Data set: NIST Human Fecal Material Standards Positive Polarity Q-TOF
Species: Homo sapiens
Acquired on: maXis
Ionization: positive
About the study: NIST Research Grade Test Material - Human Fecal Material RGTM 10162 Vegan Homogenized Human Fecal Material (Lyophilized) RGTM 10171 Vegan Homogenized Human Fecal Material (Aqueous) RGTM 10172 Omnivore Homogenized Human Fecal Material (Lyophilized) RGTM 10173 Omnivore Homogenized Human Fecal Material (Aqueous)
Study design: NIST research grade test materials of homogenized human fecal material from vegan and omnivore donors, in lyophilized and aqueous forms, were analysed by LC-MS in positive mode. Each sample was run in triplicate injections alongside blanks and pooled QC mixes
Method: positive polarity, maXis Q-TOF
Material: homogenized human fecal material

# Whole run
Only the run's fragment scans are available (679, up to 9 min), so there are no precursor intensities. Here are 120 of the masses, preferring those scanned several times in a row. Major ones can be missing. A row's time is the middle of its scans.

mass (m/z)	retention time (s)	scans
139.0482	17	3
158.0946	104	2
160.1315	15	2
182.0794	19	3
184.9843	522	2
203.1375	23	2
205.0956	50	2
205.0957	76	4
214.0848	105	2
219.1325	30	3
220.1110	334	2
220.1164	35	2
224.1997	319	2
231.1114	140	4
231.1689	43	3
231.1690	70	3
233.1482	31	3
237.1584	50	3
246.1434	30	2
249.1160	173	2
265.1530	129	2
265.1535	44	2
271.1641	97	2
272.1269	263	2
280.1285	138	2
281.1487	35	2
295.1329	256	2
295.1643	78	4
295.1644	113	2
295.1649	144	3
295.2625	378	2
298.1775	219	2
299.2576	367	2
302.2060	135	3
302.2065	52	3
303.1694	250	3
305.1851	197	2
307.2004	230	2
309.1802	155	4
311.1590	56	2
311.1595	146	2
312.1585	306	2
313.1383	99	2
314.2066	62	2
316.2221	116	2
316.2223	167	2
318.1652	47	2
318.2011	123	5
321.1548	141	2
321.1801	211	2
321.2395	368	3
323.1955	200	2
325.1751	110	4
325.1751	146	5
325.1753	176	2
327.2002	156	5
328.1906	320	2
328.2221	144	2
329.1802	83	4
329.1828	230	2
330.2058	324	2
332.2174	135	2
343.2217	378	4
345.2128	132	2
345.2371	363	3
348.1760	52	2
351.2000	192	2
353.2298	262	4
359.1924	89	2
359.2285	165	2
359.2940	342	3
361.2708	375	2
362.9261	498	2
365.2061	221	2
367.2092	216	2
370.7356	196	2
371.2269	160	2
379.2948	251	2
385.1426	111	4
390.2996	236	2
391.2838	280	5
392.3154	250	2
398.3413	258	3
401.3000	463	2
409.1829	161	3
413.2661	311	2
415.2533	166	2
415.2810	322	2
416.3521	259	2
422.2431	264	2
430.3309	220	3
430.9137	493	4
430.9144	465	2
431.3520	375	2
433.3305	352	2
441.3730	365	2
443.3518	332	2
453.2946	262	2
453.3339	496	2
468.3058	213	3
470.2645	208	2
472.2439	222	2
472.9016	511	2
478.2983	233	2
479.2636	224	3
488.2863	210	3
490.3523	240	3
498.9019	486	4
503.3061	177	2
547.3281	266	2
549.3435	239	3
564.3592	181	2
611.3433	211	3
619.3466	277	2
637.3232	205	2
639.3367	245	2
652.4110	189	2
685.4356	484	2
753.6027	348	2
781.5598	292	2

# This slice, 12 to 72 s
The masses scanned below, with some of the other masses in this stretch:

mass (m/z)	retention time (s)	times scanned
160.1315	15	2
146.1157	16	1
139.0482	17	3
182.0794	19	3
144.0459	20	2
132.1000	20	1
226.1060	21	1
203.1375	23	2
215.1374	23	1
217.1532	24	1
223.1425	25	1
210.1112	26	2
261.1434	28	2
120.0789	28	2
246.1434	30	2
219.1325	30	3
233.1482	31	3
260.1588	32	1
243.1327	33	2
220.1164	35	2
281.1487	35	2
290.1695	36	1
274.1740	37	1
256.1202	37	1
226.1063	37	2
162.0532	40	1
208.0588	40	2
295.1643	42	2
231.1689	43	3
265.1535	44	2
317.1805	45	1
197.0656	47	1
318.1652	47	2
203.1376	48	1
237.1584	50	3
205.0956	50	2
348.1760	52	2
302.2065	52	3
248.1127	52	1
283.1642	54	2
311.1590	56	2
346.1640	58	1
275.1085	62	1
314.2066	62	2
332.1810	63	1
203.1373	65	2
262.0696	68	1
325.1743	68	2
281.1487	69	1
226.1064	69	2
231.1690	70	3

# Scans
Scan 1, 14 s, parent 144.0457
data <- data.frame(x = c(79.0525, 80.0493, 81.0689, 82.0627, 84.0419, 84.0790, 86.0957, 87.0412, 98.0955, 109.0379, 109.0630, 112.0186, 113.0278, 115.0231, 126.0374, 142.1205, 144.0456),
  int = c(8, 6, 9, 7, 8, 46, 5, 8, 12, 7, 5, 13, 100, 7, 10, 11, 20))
Mass differences fit CH4O to 112.0186. Small ions: 84.0790 C5H10N+, 81.0689 C6H9+, 80.0493 C5H6N+. No confident formula. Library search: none.

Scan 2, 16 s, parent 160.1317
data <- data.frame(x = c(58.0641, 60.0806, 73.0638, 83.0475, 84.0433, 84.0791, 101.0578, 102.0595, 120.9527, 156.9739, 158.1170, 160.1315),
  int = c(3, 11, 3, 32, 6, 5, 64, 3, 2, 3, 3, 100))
Composition C8H18NO2+; not identified further. (p = 1.00).
Assigned peaks: m/z 58.0641 C3H8N+ (C5H10O2 lost); m/z 60.0806 C3H10N+ (C5H8O2 lost); m/z 73.0638 C4H9O+ (C4H9NO lost); m/z 83.0475 C5H7O+; m/z 84.0433 C4H6NO+; m/z 84.0791 C5H10N+ (C3H8O2 lost); m/z 101.0578 C5H9O2+ (C3H9N lost); m/z 160.1315 C8H18NO2+ (precursor)

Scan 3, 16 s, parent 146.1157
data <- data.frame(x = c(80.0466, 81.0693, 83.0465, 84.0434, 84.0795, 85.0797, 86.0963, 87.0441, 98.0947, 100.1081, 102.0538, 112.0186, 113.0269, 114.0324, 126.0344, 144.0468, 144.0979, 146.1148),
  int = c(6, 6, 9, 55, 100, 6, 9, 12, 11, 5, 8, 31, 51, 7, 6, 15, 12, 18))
Composition C7H16NO2+; not identified further. (p = 0.91).
Assigned peaks: m/z 81.0693 C6H9+; m/z 84.0434 C4H6NO+; m/z 84.0795 C5H10N+ (C2H6O2 lost); m/z 86.0963 C5H12N+ (C2H4O2 lost); m/z 87.0441 C4H7O2+ (C3H9N lost); m/z 98.0947 C6H12N+ (CH4O2 lost); m/z 102.0538 C4H8NO2+ (C3H8 lost); m/z 146.1148 C7H16NO2+ (precursor)

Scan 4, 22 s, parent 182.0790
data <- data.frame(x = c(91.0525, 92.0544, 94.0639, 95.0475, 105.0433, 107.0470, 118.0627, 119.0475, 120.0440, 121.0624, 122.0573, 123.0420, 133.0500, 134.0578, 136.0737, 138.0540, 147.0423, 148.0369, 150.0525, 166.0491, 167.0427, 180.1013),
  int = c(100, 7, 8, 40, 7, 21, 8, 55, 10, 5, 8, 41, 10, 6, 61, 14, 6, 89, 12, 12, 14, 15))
Tyrosine, NC(Cc1ccc(O)cc1)C(=O)O; C9H11NO3, [M+H]+. No standard was run. (p = 0.95).
Possible structures for C9H11NO3 [M+H]+ (probability): 0.95 Tyrosine, NC(Cc1ccc(O)cc1)C(=O)O; 0.05 none of these
Assigned peaks: m/z 91.0525 C7H7+ benzyl/tropylium; m/z 94.0639 C6H8N+ (C3H4O3 lost); m/z 95.0475 C6H7O+ (*c1ccc(O)cc1); m/z 107.0470 C7H7O+ hydroxybenzyl; m/z 118.0627 C8H8N+ (CH2O2 + H2O lost); m/z 119.0475 C8H7O+ (CH5NO2 lost); m/z 120.0440 C7H6NO+ (C2H6O2 lost); m/z 121.0624 C8H9O+ (CH3NO2 lost); m/z 122.0573 C7H8NO+ (C2H4O2 lost); m/z 123.0420 C7H7O2+ (C2H5NO lost); m/z 134.0578 C8H8NO+ (CH4O2 lost); m/z 136.0737 C8H10NO+ tyrosine immonium; m/z 138.0540 C7H8NO2+ (C2H4O lost); m/z 147.0423 C9H7O2+ (H2O + NH3 lost); m/z 148.0369 C8H6NO2+; m/z 150.0525 C8H8NO2+ (CH4O lost); m/z 166.0491 C8H8NO3+ (CH4 lost)

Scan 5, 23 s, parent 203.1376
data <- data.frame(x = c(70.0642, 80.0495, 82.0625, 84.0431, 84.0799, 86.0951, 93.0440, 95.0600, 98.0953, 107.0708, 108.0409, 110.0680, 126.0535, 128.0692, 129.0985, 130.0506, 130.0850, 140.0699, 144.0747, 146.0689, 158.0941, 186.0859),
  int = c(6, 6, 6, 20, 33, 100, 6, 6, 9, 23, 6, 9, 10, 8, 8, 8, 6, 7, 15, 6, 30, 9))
Composition C9H19N2O3+; not identified further. (p = 0.97).
Assigned peaks: m/z 70.0642 C4H8N+ (C5H11NO3 lost); m/z 80.0495 C5H6N+; m/z 84.0431 C4H6NO+ (C5H13NO2 lost); m/z 84.0799 C5H10N+ (C4H9NO3 lost); m/z 86.0951 C5H12N+ (C4H7NO3 lost); m/z 93.0440 C5H5N2+; m/z 95.0600 C5H7N2+; m/z 98.0953 C6H12N+ (C3H7NO3 lost); m/z 126.0535 C6H8NO2+; m/z 128.0692 C6H10NO2+ (C3H9NO lost); m/z 130.0850 C6H12NO2+ (C3H7NO lost); m/z 140.0699 C7H10NO2+

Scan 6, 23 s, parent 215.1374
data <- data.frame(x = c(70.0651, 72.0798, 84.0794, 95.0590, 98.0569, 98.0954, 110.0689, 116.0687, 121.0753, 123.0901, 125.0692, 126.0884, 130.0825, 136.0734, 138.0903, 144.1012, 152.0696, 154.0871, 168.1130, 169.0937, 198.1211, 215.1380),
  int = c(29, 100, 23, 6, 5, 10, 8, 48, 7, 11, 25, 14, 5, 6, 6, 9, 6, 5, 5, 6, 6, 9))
C10H19N2O3+; most likely C10H18N2O3 as [M+H]+. No structure assigned. (p = 0.97).
Possible structures for C10H18N2O3 [M+H]+ (probability): 0.26 Valylproline, CC(C)C(N)C(=O)N1CCCC1C(=O)O; 0.74 none of these
Assigned peaks: m/z 70.0651 C4H8N+ (C6H11NO3 lost); m/z 72.0798 C4H10N+ (C6H9NO3 lost); m/z 84.0794 C5H10N+ (C5H9NO3 lost); m/z 95.0590 C5H7N2+ (C5H12O3 lost); m/z 98.0954 C6H12N+ (C4H7NO3 lost); m/z 116.0687 C5H10NO2+ (C5H9NO lost); m/z 121.0753 C7H9N2+; m/z 123.0901 C7H11N2+ (C3H8O3 lost); m/z 125.0692 C6H9N2O+ (C4H10O2 lost); m/z 136.0734 C8H10NO+; m/z 138.0903 C8H12NO+ (C2H7NO2 lost); m/z 144.1012 C7H14NO2+ (C3H5NO lost); m/z 152.0696 C8H10NO2+; m/z 215.1380 C10H19N2O3+ (precursor)

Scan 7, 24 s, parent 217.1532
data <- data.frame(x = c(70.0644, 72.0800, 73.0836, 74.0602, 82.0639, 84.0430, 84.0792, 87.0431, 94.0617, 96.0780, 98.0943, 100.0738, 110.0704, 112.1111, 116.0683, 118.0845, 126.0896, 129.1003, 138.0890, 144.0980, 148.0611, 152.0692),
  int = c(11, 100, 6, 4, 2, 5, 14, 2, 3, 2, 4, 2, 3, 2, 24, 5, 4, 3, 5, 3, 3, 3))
C10H21N2O3+; most likely C10H20N2O3 as [M+H]+. No structure assigned. (p = 0.93).
Possible structures for C10H20N2O3 [M+H]+ (probability): 0.16 Valylvaline, CC(C)C(N)C(=O)NC(C(=O)O)C(C)C; 0.84 none of these
Assigned peaks: m/z 70.0644 C4H8N+ (C6H13NO3 lost); m/z 72.0800 C4H10N+ (C6H11NO3 lost); m/z 74.0602 C3H8NO+ (C7H13NO2 lost); m/z 84.0430 C4H6NO+ (C6H15NO2 lost); m/z 84.0792 C5H10N+ (C5H11NO3 lost); m/z 116.0683 C5H10NO2+ (C5H11NO lost); m/z 118.0845 C5H12NO2+ (C5H9NO lost); m/z 138.0890 C8H12NO+

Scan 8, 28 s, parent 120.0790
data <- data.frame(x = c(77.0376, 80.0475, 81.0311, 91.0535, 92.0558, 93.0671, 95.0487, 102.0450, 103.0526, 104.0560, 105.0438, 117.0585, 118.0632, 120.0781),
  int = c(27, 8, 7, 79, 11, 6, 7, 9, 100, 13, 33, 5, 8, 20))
Mass differences fit NH3 to 103.0526. Small ions: 91.0535 C7H7+, 77.0376 C6H5+. No confident formula. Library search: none.

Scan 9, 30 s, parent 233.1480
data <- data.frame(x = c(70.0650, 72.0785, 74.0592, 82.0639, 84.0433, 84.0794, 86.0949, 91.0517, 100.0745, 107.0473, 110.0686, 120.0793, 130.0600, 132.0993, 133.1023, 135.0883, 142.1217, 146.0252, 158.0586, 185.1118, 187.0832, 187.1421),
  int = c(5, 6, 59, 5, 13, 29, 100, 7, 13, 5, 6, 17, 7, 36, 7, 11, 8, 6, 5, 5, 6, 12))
C10H21N2O4+; most likely C10H20N2O4 as [M+H]+. No structure assigned. (p = 0.95).
Possible structures for C10H20N2O4 [M+H]+ (probability): 0.18 Thr-Ile, CCC(C)C(NC(=O)C(N)C(C)O)C(=O)O; 0.06 Threonylleucine, CC(C)CC(NC(=O)C(N)C(C)O)C(=O)O; 0.76 none of these
Assigned peaks: m/z 70.0650 C4H8N+ (C6H13NO4 lost); m/z 74.0592 C3H8NO+ (C7H13NO3 lost); m/z 82.0639 C5H8N+ (C5H13NO4 lost); m/z 84.0433 C4H6NO+ (C6H15NO3 lost); m/z 84.0794 C5H10N+ (C5H11NO4 lost); m/z 86.0949 C5H12N+ (C5H9NO4 lost); m/z 100.0745 C5H10NO+ (C5H11NO3 lost); m/z 107.0473 C7H7O+; m/z 120.0793 C8H10N+; m/z 132.0993 C6H14NO2+ (C4H7NO2 lost); m/z 142.1217 C8H16NO+ (C2H5NO3 lost); m/z 187.1421 C9H19N2O2+ (CH2O2 lost)

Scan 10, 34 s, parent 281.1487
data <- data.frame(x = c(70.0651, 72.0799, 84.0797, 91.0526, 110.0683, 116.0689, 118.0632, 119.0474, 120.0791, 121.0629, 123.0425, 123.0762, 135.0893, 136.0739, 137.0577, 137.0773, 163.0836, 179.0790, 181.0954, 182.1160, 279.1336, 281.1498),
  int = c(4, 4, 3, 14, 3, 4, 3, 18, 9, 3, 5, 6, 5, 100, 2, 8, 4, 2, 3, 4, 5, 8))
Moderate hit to Tyrosyl-Valine, CC(C)C(NC(=O)C(N)Cc1ccc(O)cc1)C(=O)O; C14H20N2O4 as [M+H]+. The formula is firmer than the structure.
Assigned peaks: m/z 70.0651 C4H8N+; m/z 72.0799 C4H10N+; m/z 91.0526 C7H7+ (C7H14N2O4 lost); m/z 116.0689 C5H10NO2+ (C9H11NO2 lost); m/z 119.0474 C8H7O+ (C6H14N2O3 lost); m/z 121.0629 C8H9O+ (C6H12N2O3 lost); m/z 123.0762 C3H11N2O3+ (C11H10O lost); m/z 136.0739 C8H10NO+ (C6H11NO3 lost); m/z 281.1498 C14H21N2O4+ (precursor)

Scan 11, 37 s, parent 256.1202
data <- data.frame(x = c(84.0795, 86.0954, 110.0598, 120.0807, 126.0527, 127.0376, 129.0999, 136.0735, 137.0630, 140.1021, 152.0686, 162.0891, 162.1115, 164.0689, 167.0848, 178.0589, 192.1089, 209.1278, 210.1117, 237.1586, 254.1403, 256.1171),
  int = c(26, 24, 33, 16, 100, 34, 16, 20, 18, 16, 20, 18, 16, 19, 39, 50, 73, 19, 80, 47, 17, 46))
Small ions: 120.0807 C8H10N+, 110.0598 C6H8NO+, 86.0954 C5H12N+, 84.0795 C5H10N+. No confident formula. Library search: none.

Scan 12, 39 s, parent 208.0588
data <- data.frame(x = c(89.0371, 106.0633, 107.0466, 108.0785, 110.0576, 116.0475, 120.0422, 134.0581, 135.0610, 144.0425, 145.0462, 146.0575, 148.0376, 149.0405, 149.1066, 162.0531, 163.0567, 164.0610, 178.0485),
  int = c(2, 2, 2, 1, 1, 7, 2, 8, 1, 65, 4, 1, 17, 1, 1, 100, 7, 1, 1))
C10H10NO4+; most likely C10H9NO4 as [M+H]+. No structure assigned. (p = 0.99).
Possible structures for C10H9NO4 [M+H]+ (probability): 0.14 2-(7-hydroxy-2-oxo-1,3-dihydroindol-3-yl)acetic acid, O=C(O)CC1C(=O)Nc2c(O)cccc21; 0.05 2-(6-hydroxy-2-oxo-1,3-dihydroindol-3-yl)acetic acid, O=C(O)CC1C(=O)Nc2cc(O)ccc21; 0.03 2-(5-hydroxy-2-oxo-1,3-dihydroindol-3-yl)acetic acid, O=C(O)CC1C(=O)Nc2ccc(O)cc21 (in silico); 0.78 none of these
Assigned peaks: m/z 116.0475 C8H6N+ (C2H4O4 lost); m/z 134.0581 C8H8NO+ (C2H2O3 lost); m/z 144.0425 C9H6NO+ (CH2O2 + H2O lost); m/z 148.0376 C8H6NO2+ (C2H4O2 lost); m/z 162.0531 C9H8NO2+ (CH2O2 lost)

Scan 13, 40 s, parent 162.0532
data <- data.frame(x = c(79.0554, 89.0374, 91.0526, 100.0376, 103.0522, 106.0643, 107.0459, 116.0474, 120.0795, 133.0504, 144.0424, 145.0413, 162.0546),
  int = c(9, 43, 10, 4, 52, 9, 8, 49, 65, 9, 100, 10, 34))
Composition C9H8NO2+; not identified further. (p = 1.00).
Assigned peaks: m/z 89.0374 C7H5+ (C2H3NO2 lost); m/z 91.0526 C7H7+ (C2HNO2 lost); m/z 103.0522 C8H7+ (CHNO2 lost); m/z 106.0643 C7H8N+ (C2O2 lost); m/z 116.0474 C8H6N+ (CH2O2 lost); m/z 144.0424 C9H6NO+ (H2O lost); m/z 162.0546 C9H8NO2+ (precursor)

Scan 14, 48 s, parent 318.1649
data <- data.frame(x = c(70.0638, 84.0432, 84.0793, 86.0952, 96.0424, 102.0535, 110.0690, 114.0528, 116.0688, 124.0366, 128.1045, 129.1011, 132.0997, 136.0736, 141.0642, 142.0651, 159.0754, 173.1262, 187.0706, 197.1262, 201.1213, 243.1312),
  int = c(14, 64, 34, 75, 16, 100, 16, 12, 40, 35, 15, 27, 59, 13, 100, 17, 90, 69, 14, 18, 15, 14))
C13H24N3O6+; most likely C13H23N3O6 as [M+H]+. No structure assigned. (p = 0.97).
Possible structures for C13H23N3O6 [M+H]+ (probability): 0.12 Gly-Glu-Leu, CC(C)CC(NC(=O)C(CCC(=O)O)NC(=O)CN)C(=O)O; 0.08 Gly-Glu-Ile, CCC(C)C(NC(=O)C(CCC(=O)O)NC(=O)CN)C(=O)O; 0.80 none of these
Assigned peaks: m/z 70.0638 C4H8N+; m/z 84.0432 C4H6NO+; m/z 84.0793 C5H10N+; m/z 86.0952 C5H12N+; m/z 96.0424 C5H6NO+; m/z 102.0535 C4H8NO2+; m/z 110.0690 C5H8N3+; m/z 114.0528 C5H8NO2+; m/z 116.0688 C5H10NO2+; m/z 124.0366 C6H6NO2+ (C7H18N2O4 lost); m/z 128.1045 C7H14NO+ (C6H10N2O5 lost); m/z 129.1011 C6H13N2O+ (C7H11NO5 lost); m/z 132.0997 C6H14NO2+ (C7H10N2O4 lost); m/z 136.0736 C8H10NO+ (C5H14N2O5 lost); m/z 141.0642 C6H9N2O2+ (C7H15NO4 lost); m/z 159.0754 C6H11N2O3+ (C7H13NO3 lost); m/z 173.1262 C8H17N2O2+ (C5H7NO4 lost); m/z 187.0706 C7H11N2O4+ (C6H13NO2 lost); m/z 197.1262 C10H17N2O2+ (C3H7NO4 lost); m/z 201.1213 C9H17N2O3+ (C4H7NO3 lost); m/z 243.1312 C11H19N2O4+ (C2H5NO2 lost)

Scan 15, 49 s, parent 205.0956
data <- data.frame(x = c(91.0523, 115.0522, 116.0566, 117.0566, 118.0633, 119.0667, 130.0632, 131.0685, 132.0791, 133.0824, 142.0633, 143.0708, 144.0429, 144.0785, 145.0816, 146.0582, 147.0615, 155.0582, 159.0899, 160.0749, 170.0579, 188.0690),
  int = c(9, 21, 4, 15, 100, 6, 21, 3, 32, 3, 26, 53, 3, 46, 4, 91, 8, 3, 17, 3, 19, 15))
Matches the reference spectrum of Tryptophan. Formula C11H12N2O2, ion [M+H]+, structure NC(Cc1c[nH]c2ccccc12)C(=O)O.
Assigned peaks: m/z 91.0523 C7H7+ (C4H6N2O2 lost); m/z 115.0522 C9H7+ (C2H6N2O2 lost); m/z 118.0633 C8H8N+ (*c1c[nH]c2ccccc12); m/z 130.0632 C9H8N+ indolylmethyl (quinolinium); m/z 132.0791 C9H10N+ (*Cc1c[nH]c2ccccc12); m/z 142.0633 C10H8N+ (CH5NO2 lost); m/z 144.0785 C10H10N+ (CH3NO2 lost); m/z 146.0582 C9H8NO+ (C2H5NO lost); m/z 159.0899 C10H11N2+ tryptophan immonium; m/z 170.0579 C11H8NO+ (H2O + NH3 lost); m/z 188.0690 C11H10NO2+ (NH3 lost)

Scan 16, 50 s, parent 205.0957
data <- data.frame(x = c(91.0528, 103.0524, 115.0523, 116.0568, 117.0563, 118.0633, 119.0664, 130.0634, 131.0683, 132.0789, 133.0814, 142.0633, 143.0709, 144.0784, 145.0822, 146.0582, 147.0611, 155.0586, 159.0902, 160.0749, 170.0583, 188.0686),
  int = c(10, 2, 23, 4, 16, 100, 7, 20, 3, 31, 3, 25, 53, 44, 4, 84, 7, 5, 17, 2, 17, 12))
Neutral formula C11H12N2O2 ([M+H]+); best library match Tryptophan, SMILES NC(Cc1c[nH]c2ccccc12)C(=O)O.
Assigned peaks: m/z 91.0528 C7H7+ (C4H6N2O2 lost); m/z 115.0523 C9H7+ (C2H6N2O2 lost); m/z 118.0633 C8H8N+ (*c1c[nH]c2ccccc12); m/z 130.0634 C9H8N+ indolylmethyl (quinolinium); m/z 132.0789 C9H10N+ (*Cc1c[nH]c2ccccc12); m/z 142.0633 C10H8N+ (CH5NO2 lost); m/z 144.0784 C10H10N+ (CH3NO2 lost); m/z 146.0582 C9H8NO+ (C2H5NO lost); m/z 159.0902 C10H11N2+ tryptophan immonium; m/z 170.0583 C11H8NO+ (H2O + NH3 lost); m/z 188.0686 C11H10NO2+ (NH3 lost)

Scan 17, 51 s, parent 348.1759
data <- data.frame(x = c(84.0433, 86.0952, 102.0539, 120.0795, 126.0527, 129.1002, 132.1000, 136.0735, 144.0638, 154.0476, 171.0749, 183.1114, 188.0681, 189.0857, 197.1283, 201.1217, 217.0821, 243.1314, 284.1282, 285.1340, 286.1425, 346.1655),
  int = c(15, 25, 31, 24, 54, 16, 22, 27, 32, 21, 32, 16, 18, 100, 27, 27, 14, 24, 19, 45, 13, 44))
C14H26N3O7+; most likely C14H25N3O7 as [M+H]+. No structure assigned. (p = 0.91).
Possible structures for C14H25N3O7 [M+H]+ (probability): 0.08 Ser-Glu-Ile, CCC(C)C(NC(=O)C(CCC(=O)O)NC(=O)C(N)CO)C(=O)O; 0.03 Ser-Glu-Leu, CC(C)CC(NC(=O)C(CCC(=O)O)NC(=O)C(N)CO)C(=O)O; 0.89 none of these
Assigned peaks: m/z 84.0433 C4H6NO+; m/z 86.0952 C5H12N+; m/z 102.0539 C4H8NO2+; m/z 120.0795 C8H10N+; m/z 126.0527 C6H8NO2+; m/z 129.1002 C6H13N2O+; m/z 132.1000 C6H14NO2+; m/z 136.0735 C8H10NO+; m/z 144.0638 C6H10NO3+; m/z 154.0476 C7H8NO3+ (C7H18N2O4 lost); m/z 171.0749 C7H11N2O3+ (C7H15NO4 lost); m/z 183.1114 C9H15N2O2+ (C5H11NO5 lost); m/z 188.0681 C11H10NO2+; m/z 189.0857 C7H13N2O4+ (C7H13NO3 lost); m/z 201.1217 C9H17N2O3+ (C5H9NO4 lost); m/z 243.1314 C11H19N2O4+ (C3H7NO3 lost)

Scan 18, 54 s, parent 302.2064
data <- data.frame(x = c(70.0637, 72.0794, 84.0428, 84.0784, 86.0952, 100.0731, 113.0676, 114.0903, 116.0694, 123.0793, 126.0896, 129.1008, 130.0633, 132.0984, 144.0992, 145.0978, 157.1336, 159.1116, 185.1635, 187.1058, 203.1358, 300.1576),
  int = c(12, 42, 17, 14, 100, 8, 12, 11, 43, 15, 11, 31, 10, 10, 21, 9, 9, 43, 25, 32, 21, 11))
C14H28N3O4+; most likely C14H27N3O4 as [M+H]+. No structure assigned. (p = 0.98).
Possible structures for C14H27N3O4 [M+H]+ (probability): 0.06 Leu-Ala-Val, CC(C)CC(N)C(=O)NC(C)C(=O)NC(C(=O)O)C(C)C; 0.05 Val-Ile-Ala, CCC(C)C(NC(=O)C(N)C(C)C)C(=O)NC(C)C(=O)O; 0.05 Ala-Val-Leu, CC(C)CC(NC(=O)C(NC(=O)C(C)N)C(C)C)C(=O)O; 0.04 Val-Ala-Ile, CCC(C)C(NC(=O)C(C)NC(=O)C(N)C(C)C)C(=O)O; 0.04 Val-Leu-Ala, CC(C)CC(NC(=O)C(N)C(C)C)C(=O)NC(C)C(=O)O; 0.76 none of these
Assigned peaks: m/z 70.0637 C4H8N+; m/z 72.0794 C4H10N+; m/z 84.0428 C4H6NO+; m/z 86.0952 C5H12N+; m/z 114.0903 C6H12NO+ (C8H16N2O3 lost); m/z 116.0694 C5H10NO2+ (C9H18N2O2 lost); m/z 123.0793 C8H11O+ (C6H17N3O3 lost); m/z 126.0896 C7H12NO+ (C7H16N2O3 lost); m/z 129.1008 C6H13N2O+ (C8H15NO3 lost); m/z 130.0633 C9H8N+; m/z 144.0992 C7H14NO2+ (C7H14N2O2 lost); m/z 159.1116 C7H15N2O2+ (C7H13NO2 lost); m/z 185.1635 C10H21N2O+ (C4H7NO3 lost); m/z 187.1058 C8H15N2O3+ (C6H13NO lost); m/z 203.1358 C9H19N2O3+ (C5H9NO lost)

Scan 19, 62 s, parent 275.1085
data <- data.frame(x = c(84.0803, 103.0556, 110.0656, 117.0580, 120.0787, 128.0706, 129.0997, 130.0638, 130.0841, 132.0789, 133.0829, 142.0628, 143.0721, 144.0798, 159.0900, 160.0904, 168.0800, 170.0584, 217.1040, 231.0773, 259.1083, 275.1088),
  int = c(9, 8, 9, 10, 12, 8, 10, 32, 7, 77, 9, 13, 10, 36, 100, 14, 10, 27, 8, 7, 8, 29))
No confident formula. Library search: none.

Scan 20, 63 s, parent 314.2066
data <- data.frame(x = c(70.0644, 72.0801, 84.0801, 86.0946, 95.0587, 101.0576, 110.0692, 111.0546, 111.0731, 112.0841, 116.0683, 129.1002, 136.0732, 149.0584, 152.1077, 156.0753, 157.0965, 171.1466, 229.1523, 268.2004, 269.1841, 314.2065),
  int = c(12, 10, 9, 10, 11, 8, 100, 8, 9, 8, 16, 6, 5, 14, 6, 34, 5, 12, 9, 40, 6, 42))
Composition C15H28N3O4+; not identified further. (p = 0.99).
Assigned peaks: m/z 70.0644 C4H8N+; m/z 72.0801 C4H10N+; m/z 84.0801 C5H10N+; m/z 86.0946 C5H12N+; m/z 95.0587 C5H7N2+; m/z 110.0692 C5H8N3+; m/z 111.0546 C5H7N2O+; m/z 116.0683 C5H10NO2+ (C10H18N2O2 lost); m/z 129.1002 C6H13N2O+ (C9H15NO3 lost); m/z 136.0732 C8H10NO+ (C7H18N2O3 lost); m/z 149.0584 C9H9O2+; m/z 156.0753 C6H10N3O2+ (C9H18O2 lost); m/z 157.0965 C7H13N2O2+ (C8H15NO2 lost); m/z 171.1466 C9H19N2O+ (C6H9NO3 lost); m/z 229.1523 C11H21N2O3+ (C4H7NO lost); m/z 268.2004 C14H26N3O2+ (CH2O2 lost); m/z 269.1841 C14H25N2O3+ (CH3NO lost); m/z 314.2065 C15H28N3O4+ (precursor)

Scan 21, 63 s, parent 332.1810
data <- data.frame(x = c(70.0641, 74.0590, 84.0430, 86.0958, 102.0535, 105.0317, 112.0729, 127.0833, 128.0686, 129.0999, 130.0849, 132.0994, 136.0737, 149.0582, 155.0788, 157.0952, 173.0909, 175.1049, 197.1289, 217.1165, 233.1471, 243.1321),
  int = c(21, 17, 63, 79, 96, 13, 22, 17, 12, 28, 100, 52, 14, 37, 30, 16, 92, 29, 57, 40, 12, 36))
C14H26N3O6+; most likely C14H25N3O6 as [M+H]+. No structure assigned. (p = 0.94).
Possible structures for C14H25N3O6 [M+H]+ (probability): 0.08 Glu-Ala-Ile, CCC(C)C(NC(=O)C(C)NC(=O)C(N)CCC(=O)O)C(=O)O; 0.03 Glu-Ala-Leu, CC(C)CC(NC(=O)C(C)NC(=O)C(N)CCC(=O)O)C(=O)O; 0.89 none of these
Assigned peaks: m/z 70.0641 C4H8N+; m/z 74.0590 C3H8NO+; m/z 84.0430 C4H6NO+; m/z 86.0958 C5H12N+; m/z 102.0535 C4H8NO2+; m/z 105.0317 C7H5O+; m/z 128.0686 C6H10NO2+; m/z 129.0999 C6H13N2O+; m/z 130.0849 C6H12NO2+; m/z 132.0994 C6H14NO2+; m/z 136.0737 C8H10NO+ (C6H16N2O5 lost); m/z 149.0582 C9H9O2+; m/z 155.0788 C7H11N2O2+ (C7H15NO4 lost); m/z 157.0952 C7H13N2O2+ (C7H13NO4 lost); m/z 173.0909 C7H13N2O3+ (C7H13NO3 lost); m/z 175.1049 C7H15N2O3+ (C7H11NO3 lost); m/z 217.1165 C9H17N2O4+ (C5H9NO2 lost); m/z 233.1471 C10H21N2O4+ (C4H5NO2 lost); m/z 243.1321 C11H19N2O4+ (C3H7NO2 lost)

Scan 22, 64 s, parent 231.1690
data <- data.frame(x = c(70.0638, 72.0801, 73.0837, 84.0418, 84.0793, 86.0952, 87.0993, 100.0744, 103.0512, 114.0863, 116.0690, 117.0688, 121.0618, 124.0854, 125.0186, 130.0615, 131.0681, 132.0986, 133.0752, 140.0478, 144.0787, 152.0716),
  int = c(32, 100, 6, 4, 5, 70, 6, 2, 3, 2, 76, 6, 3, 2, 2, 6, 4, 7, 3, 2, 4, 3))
C11H23N2O3+; most likely C11H22N2O3 as [M+H]+. No structure assigned. (p = 0.97). Likely class: Carboxylic acids and derivatives.
Assigned peaks: m/z 70.0638 C4H8N+ (C7H15NO3 lost); m/z 72.0801 C4H10N+ (C7H13NO3 lost); m/z 84.0793 C5H10N+ (C6H13NO3 lost); m/z 86.0952 C5H12N+ (C6H11NO3 lost); m/z 116.0690 C5H10NO2+ (C6H13NO lost); m/z 117.0688 C9H9+

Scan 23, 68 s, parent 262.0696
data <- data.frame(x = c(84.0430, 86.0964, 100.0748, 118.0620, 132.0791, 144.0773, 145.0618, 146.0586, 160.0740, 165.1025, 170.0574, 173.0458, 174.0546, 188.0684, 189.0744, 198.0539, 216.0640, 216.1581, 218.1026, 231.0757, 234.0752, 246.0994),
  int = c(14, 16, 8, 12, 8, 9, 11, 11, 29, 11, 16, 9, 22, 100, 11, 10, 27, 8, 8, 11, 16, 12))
Composition C13H12NO5+; not identified further. (p = 0.97).
Assigned peaks: m/z 84.0430 C4H6NO+ (C9H6O4 lost); m/z 132.0791 C9H10N+ (C4H2O5 lost); m/z 146.0586 C9H8NO+ (C4H4O4 lost); m/z 160.0740 C10H10NO+ (C3H2O4 lost); m/z 170.0574 C11H8NO+ (C2H4O4 lost); m/z 174.0546 C10H8NO2+ (C3H4O3 lost); m/z 188.0684 C11H10NO2+ (C2H2O3 lost); m/z 198.0539 C12H8NO2+ (CH2O2 + H2O lost); m/z 216.0640 C12H10NO3+ (CH2O2 lost); m/z 234.0752 C12H12NO4+ (CO lost)

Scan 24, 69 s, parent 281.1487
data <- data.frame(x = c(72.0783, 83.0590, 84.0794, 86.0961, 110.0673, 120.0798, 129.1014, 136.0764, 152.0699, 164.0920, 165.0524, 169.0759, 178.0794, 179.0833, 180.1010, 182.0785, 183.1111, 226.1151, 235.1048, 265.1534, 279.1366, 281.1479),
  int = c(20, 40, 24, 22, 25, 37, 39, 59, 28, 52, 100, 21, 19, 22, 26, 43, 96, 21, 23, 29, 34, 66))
Mass differences fit C2H6O to 235.1048. Small ions: 152.0699 C8H10NO2+, 120.0798 C8H10N+, 86.0961 C5H12N+, 84.0794 C5H10N+. No confident formula. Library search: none.

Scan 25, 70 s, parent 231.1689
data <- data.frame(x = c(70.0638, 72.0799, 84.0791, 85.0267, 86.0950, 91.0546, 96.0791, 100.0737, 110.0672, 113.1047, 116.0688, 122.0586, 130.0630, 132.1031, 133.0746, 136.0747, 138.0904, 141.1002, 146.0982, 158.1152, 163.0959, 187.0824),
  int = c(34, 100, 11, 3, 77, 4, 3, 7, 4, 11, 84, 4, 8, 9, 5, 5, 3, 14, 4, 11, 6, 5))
C11H23N2O3+; most likely C11H22N2O3 as [M+H]+. No structure assigned. (p = 0.95).
Assigned peaks: m/z 70.0638 C4H8N+ (C7H15NO3 lost); m/z 72.0799 C4H10N+ (C7H13NO3 lost); m/z 84.0791 C5H10N+ (C6H13NO3 lost); m/z 86.0950 C5H12N+ (C6H11NO3 lost); m/z 91.0546 C7H7+; m/z 100.0737 C5H10NO+ (C6H13NO2 lost); m/z 113.1047 C6H13N2+ (C5H10O3 lost); m/z 116.0688 C5H10NO2+ (C6H13NO lost); m/z 133.0746 C8H9N2+; m/z 136.0747 C8H10NO+; m/z 141.1002 C7H13N2O+ (C4H10O2 lost); m/z 158.1152 C8H16NO2+ (C3H7NO lost)

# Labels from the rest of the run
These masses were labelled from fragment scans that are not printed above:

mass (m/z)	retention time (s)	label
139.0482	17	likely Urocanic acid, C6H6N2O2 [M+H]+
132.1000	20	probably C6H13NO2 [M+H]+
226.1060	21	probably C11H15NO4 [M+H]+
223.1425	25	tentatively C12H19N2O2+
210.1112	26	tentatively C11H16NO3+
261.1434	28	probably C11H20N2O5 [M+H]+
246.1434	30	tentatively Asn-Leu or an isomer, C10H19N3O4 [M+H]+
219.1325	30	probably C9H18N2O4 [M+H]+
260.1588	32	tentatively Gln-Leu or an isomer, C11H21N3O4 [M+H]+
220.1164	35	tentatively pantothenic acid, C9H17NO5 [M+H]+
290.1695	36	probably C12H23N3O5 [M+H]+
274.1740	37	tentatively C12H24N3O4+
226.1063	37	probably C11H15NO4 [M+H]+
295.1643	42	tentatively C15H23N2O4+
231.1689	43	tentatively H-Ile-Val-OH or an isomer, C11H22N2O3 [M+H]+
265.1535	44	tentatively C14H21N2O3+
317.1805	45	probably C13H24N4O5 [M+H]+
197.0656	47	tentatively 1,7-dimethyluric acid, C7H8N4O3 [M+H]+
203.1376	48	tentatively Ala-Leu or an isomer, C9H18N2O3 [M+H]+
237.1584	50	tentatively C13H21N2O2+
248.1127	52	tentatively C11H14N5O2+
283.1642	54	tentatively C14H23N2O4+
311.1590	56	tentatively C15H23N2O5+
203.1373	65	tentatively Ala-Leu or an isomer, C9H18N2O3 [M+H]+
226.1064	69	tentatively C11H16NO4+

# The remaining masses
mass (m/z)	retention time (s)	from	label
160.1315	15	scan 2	C8H18NO2+
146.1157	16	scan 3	C7H16NO2+
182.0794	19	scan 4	Tyrosine, C9H11NO3 [M+H]+
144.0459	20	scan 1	not assigned
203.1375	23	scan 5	C9H19N2O3+
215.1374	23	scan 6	probably C10H18N2O3 [M+H]+
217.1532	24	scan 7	probably C10H20N2O3 [M+H]+
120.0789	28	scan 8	not assigned
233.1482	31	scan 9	probably C10H20N2O4 [M+H]+
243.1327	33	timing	probably [M+H-NH3]+ of the molecule that gives 260.1588 (tentatively Gln-Leu or an isomer)
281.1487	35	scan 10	tentatively Tyrosyl-Valine or an isomer, C14H20N2O4 [M+H]+
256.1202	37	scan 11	not assigned
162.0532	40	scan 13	C9H8NO2+
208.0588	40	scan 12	probably C10H9NO4 [M+H]+
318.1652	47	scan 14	probably C13H23N3O6 [M+H]+
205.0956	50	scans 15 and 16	putatively Tryptophan, C11H12N2O2 [M+H]+
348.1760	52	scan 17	probably C14H25N3O7 [M+H]+
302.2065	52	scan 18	probably C14H27N3O4 [M+H]+
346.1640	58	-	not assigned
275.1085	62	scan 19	not assigned
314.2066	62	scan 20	C15H28N3O4+
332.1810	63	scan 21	probably C14H25N3O6 [M+H]+
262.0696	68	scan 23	C13H12NO5+
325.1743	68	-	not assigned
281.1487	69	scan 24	not assigned
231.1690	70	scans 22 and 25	probably C11H22N2O3 [M+H]+

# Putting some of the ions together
- At 32 s, 2 masses probably come from one molecule, tentatively Gln-Leu or an isomer (C11H21N3O4): 260.1588 [M+H]+ and 243.1327 [M+H-NH3]+.